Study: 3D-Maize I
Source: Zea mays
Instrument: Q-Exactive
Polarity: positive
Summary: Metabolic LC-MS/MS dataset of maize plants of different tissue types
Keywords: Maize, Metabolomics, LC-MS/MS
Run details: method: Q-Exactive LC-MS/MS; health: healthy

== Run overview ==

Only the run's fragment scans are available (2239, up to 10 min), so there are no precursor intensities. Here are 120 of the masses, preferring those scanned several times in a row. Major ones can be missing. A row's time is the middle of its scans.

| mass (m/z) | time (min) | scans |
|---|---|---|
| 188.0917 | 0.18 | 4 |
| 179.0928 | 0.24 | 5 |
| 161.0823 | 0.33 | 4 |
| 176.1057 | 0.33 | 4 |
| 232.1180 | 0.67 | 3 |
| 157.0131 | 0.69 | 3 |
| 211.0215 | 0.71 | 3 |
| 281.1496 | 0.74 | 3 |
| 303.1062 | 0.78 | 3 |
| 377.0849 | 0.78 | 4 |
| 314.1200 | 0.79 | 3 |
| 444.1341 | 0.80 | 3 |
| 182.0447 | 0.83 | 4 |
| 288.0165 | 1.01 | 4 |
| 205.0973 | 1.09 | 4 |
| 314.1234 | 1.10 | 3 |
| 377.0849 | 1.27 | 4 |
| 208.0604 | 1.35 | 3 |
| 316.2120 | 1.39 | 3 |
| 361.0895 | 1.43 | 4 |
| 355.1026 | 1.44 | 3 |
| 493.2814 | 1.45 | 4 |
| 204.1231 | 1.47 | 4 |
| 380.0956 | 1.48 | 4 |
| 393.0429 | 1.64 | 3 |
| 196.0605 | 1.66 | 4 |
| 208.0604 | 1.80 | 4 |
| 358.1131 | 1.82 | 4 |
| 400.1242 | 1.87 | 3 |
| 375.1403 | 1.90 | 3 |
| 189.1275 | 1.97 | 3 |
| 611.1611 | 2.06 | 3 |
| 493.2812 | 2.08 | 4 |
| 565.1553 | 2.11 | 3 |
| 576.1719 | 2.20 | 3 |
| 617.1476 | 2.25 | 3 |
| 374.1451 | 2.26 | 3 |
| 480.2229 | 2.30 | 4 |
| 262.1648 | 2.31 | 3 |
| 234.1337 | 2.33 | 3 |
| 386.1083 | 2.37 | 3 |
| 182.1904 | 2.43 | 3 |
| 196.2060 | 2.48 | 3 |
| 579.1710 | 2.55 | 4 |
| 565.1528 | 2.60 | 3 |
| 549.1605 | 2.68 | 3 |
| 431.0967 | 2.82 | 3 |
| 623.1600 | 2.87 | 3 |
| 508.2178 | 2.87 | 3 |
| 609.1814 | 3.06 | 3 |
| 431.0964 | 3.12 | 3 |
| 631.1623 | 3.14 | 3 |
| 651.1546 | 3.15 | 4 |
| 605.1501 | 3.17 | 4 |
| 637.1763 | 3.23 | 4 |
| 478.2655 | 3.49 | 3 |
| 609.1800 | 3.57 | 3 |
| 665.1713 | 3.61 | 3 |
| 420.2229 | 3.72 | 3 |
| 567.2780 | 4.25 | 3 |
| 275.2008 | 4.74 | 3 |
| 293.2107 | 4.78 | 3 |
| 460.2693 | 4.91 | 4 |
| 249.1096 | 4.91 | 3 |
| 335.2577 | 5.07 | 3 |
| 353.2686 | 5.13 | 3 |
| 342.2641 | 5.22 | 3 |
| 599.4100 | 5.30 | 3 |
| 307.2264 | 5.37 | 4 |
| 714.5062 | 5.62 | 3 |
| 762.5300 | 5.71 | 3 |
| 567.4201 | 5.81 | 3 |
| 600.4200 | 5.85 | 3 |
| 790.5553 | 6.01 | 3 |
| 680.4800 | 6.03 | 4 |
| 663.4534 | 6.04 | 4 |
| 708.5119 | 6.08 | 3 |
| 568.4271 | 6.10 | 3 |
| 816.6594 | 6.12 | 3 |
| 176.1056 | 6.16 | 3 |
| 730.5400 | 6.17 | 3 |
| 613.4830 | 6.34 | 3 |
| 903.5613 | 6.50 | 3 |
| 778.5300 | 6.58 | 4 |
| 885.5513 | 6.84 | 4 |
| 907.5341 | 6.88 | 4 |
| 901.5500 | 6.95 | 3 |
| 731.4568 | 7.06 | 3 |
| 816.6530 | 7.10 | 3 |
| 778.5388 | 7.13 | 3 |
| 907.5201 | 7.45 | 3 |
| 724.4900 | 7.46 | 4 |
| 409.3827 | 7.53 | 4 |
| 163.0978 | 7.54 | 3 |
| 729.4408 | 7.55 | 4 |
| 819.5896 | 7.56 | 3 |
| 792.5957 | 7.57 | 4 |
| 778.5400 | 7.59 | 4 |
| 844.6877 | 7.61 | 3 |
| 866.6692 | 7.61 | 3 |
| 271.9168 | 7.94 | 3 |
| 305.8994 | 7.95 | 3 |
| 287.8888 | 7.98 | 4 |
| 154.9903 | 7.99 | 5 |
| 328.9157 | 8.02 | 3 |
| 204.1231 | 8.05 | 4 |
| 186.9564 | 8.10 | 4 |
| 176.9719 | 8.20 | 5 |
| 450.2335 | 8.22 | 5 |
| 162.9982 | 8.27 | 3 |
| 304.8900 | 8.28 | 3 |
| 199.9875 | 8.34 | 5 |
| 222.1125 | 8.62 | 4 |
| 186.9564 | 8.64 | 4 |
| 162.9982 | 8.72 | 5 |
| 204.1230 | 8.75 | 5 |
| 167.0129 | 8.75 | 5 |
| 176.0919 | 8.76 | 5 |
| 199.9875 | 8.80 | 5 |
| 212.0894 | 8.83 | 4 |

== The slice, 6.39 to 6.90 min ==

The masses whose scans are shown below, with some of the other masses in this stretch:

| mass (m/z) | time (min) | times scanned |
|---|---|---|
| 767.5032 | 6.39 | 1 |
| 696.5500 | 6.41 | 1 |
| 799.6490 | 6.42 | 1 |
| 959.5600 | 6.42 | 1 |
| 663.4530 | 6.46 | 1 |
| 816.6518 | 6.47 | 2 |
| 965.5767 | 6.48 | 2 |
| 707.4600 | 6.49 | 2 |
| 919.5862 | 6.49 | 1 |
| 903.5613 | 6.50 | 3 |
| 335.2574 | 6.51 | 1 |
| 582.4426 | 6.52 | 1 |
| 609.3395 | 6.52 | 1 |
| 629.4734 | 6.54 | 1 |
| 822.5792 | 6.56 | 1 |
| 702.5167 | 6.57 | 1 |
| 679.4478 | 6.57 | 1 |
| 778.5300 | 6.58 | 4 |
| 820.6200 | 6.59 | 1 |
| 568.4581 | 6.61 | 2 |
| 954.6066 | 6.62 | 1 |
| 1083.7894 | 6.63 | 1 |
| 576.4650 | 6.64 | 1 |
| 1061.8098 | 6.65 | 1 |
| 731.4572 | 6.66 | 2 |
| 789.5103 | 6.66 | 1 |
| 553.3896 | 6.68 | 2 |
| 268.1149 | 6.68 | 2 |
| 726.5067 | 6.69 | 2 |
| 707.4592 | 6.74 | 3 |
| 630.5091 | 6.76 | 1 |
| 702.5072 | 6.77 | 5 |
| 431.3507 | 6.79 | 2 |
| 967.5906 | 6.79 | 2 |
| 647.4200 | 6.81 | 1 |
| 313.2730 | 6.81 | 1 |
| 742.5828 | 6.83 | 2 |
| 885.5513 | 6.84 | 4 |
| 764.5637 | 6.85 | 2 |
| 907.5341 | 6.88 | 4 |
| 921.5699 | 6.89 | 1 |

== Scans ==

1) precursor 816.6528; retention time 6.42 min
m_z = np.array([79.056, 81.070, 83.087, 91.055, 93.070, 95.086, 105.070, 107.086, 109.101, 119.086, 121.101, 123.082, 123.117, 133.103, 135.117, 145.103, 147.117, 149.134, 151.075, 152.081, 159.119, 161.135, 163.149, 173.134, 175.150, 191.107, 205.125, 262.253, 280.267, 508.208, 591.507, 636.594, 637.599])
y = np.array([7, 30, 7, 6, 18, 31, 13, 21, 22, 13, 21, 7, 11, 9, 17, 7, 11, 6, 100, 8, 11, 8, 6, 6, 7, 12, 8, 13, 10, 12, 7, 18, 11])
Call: A weak lead: HexCer 40:1;O4, C46H89NO10, [M+H]+. A better scan would help confirm this.
Fragment ions: 81.070: C6H9+ | 91.055: C7H7+ | 93.070: C7H9+ | 95.086: C7H11+ | 105.070: C8H9+ | 107.086: C8H11+ | 109.101: C8H13+ | 119.086: C9H11+ | 121.101: C9H13+ | 123.117: C9H15+ | 135.117: C10H15+ | 147.117: C11H15+ | 151.075: C9H11O2+ | 163.149: C12H19+ | 191.107: C12H15O2+ | 262.253: C18H32N+ | 636.594: C40H78NO4+

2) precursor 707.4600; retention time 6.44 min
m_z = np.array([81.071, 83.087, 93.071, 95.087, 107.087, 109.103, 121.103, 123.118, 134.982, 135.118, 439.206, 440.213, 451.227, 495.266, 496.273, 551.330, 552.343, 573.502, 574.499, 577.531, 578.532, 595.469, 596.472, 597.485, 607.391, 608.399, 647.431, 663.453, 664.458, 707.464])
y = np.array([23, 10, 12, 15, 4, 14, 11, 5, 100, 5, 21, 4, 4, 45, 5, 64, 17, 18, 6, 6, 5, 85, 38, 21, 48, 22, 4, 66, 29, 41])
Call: Tentative composition C38H69NaO8P+. A better scan would help confirm this.
Fragment ions: 81.071: C6H9+ | 134.982: CH5NaO4P+ | 597.485: C37H66NaO4+ | 707.464: precursor
Possible structures for C38H69O8P [M+Na]+ (probability): CCC=CCC=CCC=CCCCCCCCC(=O)OC(COC(=O)CCCCCCCCCCCCCCC)COP(=O)(O)OC, p=12% | CCCC=CCC=CCCCCCCCC(=O)OC(COC(=O)CCCCCCCC=CCCCCCCCC)COP(=O)(O)OC, p=4% | CCC=CCC=CCC=CCCCCCCCCCC(=O)OC(COC(=O)CCCCCCCCCCCCC)COP(=O)(O)OC, p=4% | none of these, p=80%

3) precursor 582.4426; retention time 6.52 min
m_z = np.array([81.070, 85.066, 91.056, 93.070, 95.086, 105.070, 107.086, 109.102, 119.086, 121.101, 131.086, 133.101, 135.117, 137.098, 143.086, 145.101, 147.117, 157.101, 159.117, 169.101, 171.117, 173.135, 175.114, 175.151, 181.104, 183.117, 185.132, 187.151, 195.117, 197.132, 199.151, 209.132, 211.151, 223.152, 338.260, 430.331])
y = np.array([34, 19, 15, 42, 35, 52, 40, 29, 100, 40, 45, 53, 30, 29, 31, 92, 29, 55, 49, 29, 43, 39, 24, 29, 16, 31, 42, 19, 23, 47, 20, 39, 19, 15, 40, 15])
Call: Small ions: 171.117 C13H15+, 169.101 C13H13+, 159.117 C12H15+, 157.101 C12H13+, 147.117 C11H15+, 145.101 C11H13+, 143.086 C11H11+, 135.117 C10H15+, 133.101 C10H13+, 131.086 C10H11+, 121.101 C9H13+, 119.086 C9H11+, 109.102 C8H13+, 107.086 C8H11+, 105.070 C8H9+, 95.086 C7H11+, 93.070 C7H9+, 81.070 C6H9+. Ranked ion formulas (unconfirmed): C39H56N3O+, score 0.16. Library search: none.

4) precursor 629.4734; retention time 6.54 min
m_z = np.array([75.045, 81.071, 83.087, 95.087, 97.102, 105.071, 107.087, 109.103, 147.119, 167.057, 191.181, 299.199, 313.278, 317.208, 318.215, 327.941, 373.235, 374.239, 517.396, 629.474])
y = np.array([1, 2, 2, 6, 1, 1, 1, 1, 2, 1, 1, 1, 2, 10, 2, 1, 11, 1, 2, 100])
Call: Tentative composition C37H66NaO6+.
Fragment ions: 75.045: C3H7O2+ | 81.071: C6H9+ | 97.102: C7H13+ | 107.087: C8H11+ | 299.199: C18H28NaO2+ | 317.208: C18H30NaO3+ | 373.235: C21H34NaO4+ | 629.474: precursor

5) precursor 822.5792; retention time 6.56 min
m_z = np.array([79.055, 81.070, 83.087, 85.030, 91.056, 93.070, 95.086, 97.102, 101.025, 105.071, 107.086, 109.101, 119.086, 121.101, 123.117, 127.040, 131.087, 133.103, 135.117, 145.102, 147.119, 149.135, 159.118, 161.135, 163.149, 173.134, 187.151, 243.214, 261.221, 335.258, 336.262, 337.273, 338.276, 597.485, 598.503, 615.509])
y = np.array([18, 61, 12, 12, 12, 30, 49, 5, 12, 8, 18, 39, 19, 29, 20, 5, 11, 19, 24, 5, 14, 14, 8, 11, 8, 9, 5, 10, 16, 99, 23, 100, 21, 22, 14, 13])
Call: Small ions: 135.117 C10H15+, 123.117 C9H15+, 121.101 C9H13+, 119.086 C9H11+, 109.101 C8H13+, 107.086 C8H11+, 95.086 C7H11+, 93.070 C7H9+, 81.070 C6H9+, 79.055 C6H7+. Formula: undetermined. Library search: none.

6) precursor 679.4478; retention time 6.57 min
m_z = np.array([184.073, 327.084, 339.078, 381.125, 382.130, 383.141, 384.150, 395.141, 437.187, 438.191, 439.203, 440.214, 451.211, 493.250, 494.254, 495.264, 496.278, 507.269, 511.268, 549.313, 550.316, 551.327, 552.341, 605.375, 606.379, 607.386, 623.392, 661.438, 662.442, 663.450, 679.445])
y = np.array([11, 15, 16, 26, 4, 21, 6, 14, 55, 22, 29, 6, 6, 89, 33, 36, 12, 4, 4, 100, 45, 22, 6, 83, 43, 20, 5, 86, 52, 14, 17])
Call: Likely formula C42H63O5P ([M+H]+, ion C42H64O5P+). A better scan would help confirm this.
Fragment ions: 339.078: C19H16O4P+ | 381.125: C22H22O4P+ | 383.141: C22H24O4P+ | 395.141: C23H24O4P+ | 437.187: C26H30O4P+ | 439.203: C26H32O4P+ | 493.250: C30H38O4P+ | 549.313: C34H46O4P+ | 551.327: C34H48O4P+ | 605.375: C38H54O4P+ | 661.438: C42H62O4P+ | 679.445: precursor

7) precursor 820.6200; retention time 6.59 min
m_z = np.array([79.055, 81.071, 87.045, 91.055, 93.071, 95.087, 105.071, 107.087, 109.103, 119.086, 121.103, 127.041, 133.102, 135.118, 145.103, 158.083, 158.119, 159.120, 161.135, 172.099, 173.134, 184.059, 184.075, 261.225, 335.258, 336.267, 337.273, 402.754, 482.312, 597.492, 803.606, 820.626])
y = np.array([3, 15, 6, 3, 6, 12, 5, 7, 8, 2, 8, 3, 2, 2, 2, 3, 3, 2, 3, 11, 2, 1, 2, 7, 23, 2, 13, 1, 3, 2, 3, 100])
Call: Tentative composition C48H87NO7P+. A better scan would help confirm this.

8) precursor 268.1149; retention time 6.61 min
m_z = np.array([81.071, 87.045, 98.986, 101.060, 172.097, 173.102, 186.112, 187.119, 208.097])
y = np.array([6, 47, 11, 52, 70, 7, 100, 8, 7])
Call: Tentative composition C11H19NNaO5+. Another ion of the same compound would help confirm this.
Fragment ions: 81.071: C6H9+ | 87.045: C4H7O2+ | 101.060: C5H9O2+ | 172.097: C8H14NO3+ | 186.112: C9H16NO3+ | 208.097: C11H14NO3+

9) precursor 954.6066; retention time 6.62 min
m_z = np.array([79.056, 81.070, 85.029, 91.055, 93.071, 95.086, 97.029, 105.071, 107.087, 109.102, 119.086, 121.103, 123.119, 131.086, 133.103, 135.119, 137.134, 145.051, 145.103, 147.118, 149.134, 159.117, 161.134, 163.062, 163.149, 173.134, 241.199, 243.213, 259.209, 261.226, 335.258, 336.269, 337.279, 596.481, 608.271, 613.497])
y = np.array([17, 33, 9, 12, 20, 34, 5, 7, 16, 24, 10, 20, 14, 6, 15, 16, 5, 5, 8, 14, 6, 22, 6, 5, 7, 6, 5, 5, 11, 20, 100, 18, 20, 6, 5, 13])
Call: Small ions: 159.117 C12H15+, 131.086 C10H11+, 119.086 C9H11+, 109.102 C8H13+, 95.086 C7H11+, 81.070 C6H9+. Formula: undetermined. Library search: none.

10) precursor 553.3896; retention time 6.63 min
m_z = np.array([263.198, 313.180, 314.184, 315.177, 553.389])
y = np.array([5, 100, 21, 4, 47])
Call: Likely formula C30H58O5S ([M+Na]+, ion C30H58NaO5S+).
Fragment ions: 263.198: C15H28NaO2+ | 313.180: C15H30NaO3S+ | 553.389: precursor
Possible structures for C30H58O5S [M+Na]+ (probability): Didodecyl 3,3'-sulphinylbispropionate, CCCCCCCCCCCCOC(=O)CC[S+]([O-])CCC(=O)OCCCCCCCCCCCC, p=37% | none of these, p=63%

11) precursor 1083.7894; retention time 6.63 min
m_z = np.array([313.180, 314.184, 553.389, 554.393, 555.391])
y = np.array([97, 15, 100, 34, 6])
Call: Elutes with scan 10, and the two masses fit one molecule, C30H58O5S, as [M+Na]+ there and [2M+Na]+ here. That would make the ion C60H116NaO10S2+.

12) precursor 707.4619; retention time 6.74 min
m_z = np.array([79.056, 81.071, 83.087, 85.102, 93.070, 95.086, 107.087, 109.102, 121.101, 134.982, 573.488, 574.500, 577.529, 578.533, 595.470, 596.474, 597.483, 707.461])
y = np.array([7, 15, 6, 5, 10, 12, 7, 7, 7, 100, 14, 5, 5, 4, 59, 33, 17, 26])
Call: Tentatively CCC=CCC=CCC=CCCCCCCCC(=O)OC(COC(=O)CCCCCCCCCCCCCCC)COP(=O)(O)OC or a related isomer (C38H69O8P, [M+Na]+). Likely class: Glycerophospholipids. Another ion of the same compound would help confirm this.
Fragment ions: 81.071: C6H9+ | 93.070: C7H9+ | 95.086: C7H11+ | 109.102: C8H13+ | 121.101: C9H13+ | 134.982: CH5NaO4P+ | 707.461: precursor

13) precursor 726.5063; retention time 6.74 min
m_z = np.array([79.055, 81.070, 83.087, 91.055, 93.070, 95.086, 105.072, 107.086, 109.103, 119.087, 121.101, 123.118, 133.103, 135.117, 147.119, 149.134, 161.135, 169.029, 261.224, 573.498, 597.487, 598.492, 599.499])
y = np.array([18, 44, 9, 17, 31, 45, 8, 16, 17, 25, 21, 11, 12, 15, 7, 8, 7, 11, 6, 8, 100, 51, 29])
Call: Ion formula C40H73NO8P+; adduct and structure open.
Fragment ions: 79.055: C6H7+ | 81.070: C6H9+ | 91.055: C7H7+ | 93.070: C7H9+ | 95.086: C7H11+ | 107.086: C8H11+ | 121.101: C9H13+ | 135.117: C10H15+

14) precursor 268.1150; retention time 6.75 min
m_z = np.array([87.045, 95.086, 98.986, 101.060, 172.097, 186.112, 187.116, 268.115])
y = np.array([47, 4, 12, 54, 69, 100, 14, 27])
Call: Likely formula C11H19NO5 ([M+Na]+, ion C11H19NNaO5+). Likely class: Carboxylic acids and derivatives. Another ion of the same compound would help confirm this.
Fragment ions: 87.045: C4H7O2+ | 95.086: C7H11+ | 101.060: C5H9O2+ | 172.097: C8H14NO3+ | 186.112: C9H16NO3+ | 268.115: precursor

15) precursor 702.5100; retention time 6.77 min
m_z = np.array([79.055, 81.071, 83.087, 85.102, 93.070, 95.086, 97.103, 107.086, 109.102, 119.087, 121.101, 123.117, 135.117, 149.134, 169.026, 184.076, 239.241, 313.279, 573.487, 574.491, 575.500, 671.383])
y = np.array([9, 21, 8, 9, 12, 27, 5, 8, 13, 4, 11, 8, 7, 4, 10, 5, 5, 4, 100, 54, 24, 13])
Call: Tentative composition C38H73NO8P+.
Fragment ions: 79.055: C6H7+ | 81.071: C6H9+ | 85.102: C6H13+ | 93.070: C7H9+ | 95.086: C7H11+ | 107.086: C8H11+ | 109.102: C8H13+ | 121.101: C9H13+ | 123.117: C9H15+ | 135.117: C10H15+ | 169.026: C4H10O5P+ | 184.076: C12H10NO+ | 573.487: C37H65O4+
Possible structures for C38H69O8P [M+NH4]+ (probability): CCC=CCC=CCC=CCCCCCCCC(=O)OC(COC(=O)CCCCCCCCCCCCCCC)COP(=O)(O)OC, p=13% | none of these, p=87%

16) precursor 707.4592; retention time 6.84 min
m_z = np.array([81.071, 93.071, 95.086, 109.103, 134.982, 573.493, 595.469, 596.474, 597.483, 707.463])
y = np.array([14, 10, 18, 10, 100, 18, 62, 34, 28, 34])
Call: Tentative composition C38H69NaO8P+. A better scan would help confirm this.
Fragment ions: 95.086: C7H11+ | 134.982: CH5NaO4P+ | 707.463: precursor
Possible structures for C38H69O8P [M+Na]+ (probability): CCC=CCC=CCC=CCCCCCCCC(=O)OC(COC(=O)CCCCCCCCCCCCCCC)COP(=O)(O)OC, p=10% | CCC=CCC=CCC=CCCCCCCCCCC(=O)OC(COC(=O)CCCCCCCCCCCCC)COP(=O)(O)OC, p=6% | none of these, p=84%

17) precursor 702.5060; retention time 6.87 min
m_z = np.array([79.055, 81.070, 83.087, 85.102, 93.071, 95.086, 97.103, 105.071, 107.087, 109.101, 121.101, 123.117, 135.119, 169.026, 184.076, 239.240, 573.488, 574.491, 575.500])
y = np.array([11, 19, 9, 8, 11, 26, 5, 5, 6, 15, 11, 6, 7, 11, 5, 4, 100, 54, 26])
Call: Tentative composition C38H73NO8P+.
Fragment ions: 79.055: C6H7+ | 81.070: C6H9+ | 85.102: C6H13+ | 95.086: C7H11+ | 109.101: C8H13+ | 121.101: C9H13+ | 123.117: C9H15+ | 169.026: C4H10O5P+ | 184.076: C12H10NO+ | 573.488: C37H65O4+

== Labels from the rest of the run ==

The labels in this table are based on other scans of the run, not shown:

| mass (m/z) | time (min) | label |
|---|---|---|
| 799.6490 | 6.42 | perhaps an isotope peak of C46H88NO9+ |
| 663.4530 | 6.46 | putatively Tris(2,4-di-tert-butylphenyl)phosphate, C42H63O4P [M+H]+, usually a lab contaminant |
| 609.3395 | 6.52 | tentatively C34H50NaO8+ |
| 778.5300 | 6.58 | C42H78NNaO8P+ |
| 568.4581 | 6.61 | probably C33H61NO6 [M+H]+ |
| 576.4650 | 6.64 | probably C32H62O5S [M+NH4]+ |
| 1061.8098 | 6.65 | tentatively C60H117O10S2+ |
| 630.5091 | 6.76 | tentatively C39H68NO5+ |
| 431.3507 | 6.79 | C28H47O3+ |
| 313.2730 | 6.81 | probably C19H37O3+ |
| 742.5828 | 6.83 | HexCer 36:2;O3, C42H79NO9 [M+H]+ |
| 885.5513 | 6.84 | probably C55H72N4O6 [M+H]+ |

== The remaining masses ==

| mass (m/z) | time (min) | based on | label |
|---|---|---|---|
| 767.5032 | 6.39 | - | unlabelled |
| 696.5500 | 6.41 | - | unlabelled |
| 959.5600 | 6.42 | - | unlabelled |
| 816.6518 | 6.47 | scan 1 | tentatively HexCer 40:1;O4, C46H89NO10 [M+H]+ |
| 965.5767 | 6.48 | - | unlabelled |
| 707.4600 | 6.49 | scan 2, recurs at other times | tentatively C38H69NaO8P+ (perhaps background, or a peak's tail) |
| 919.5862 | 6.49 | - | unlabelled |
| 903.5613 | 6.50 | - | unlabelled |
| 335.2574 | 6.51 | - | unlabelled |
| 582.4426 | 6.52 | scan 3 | unlabelled |
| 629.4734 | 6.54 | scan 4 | tentatively C37H66NaO6+ |
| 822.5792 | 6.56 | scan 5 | unlabelled |
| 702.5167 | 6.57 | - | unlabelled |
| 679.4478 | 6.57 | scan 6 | probably C42H63O5P [M+H]+ |
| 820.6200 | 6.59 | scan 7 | tentatively C48H87NO7P+ |
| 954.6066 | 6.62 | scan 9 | unlabelled |
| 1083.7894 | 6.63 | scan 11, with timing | probably [2M+Na]+ of the molecule that gives 553.3896 (C30H58O5S) |
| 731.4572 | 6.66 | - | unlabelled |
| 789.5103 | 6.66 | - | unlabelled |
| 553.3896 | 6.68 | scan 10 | probably C30H58O5S [M+Na]+ |
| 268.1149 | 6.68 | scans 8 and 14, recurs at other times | probably C11H19NO5 [M+Na]+ (perhaps background, or a peak's tail) |
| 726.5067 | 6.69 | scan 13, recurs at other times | C40H73NO8P+ (perhaps background, or a peak's tail) |
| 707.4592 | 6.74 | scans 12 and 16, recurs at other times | tentatively CCC=CCC=CCC=CCCCCCCCC(=O)OC(COC(=O)CCCCCCCCCCCCCCC)COP(=O)(O)OC or an isomer, C38H69O8P [M+Na]+ (perhaps background, or a peak's tail) |
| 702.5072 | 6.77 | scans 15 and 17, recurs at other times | tentatively C38H73NO8P+ (perhaps background, or a peak's tail) |
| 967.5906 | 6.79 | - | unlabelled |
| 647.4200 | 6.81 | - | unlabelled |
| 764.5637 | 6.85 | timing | probably [M+Na]+ of the molecule that gives 742.5828 (HexCer 36:2;O3) |
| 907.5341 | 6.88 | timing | probably [M+Na]+ of the molecule that gives 885.5513 (C55H72N4O6) |
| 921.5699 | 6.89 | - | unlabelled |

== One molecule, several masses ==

- At 6.68 min, 2 masses probably come from one molecule, C30H58O5S: 553.3896 [M+Na]+ and 1083.7894 [2M+Na]+.
- At 6.83 min, 2 masses probably come from one molecule, HexCer 36:2;O3 (C42H79NO9): 742.5828 [M+H]+ and 764.5637 [M+Na]+.
- At 6.84 min, 2 masses probably come from one molecule, C55H72N4O6: 885.5513 [M+H]+ and 907.5341 [M+Na]+.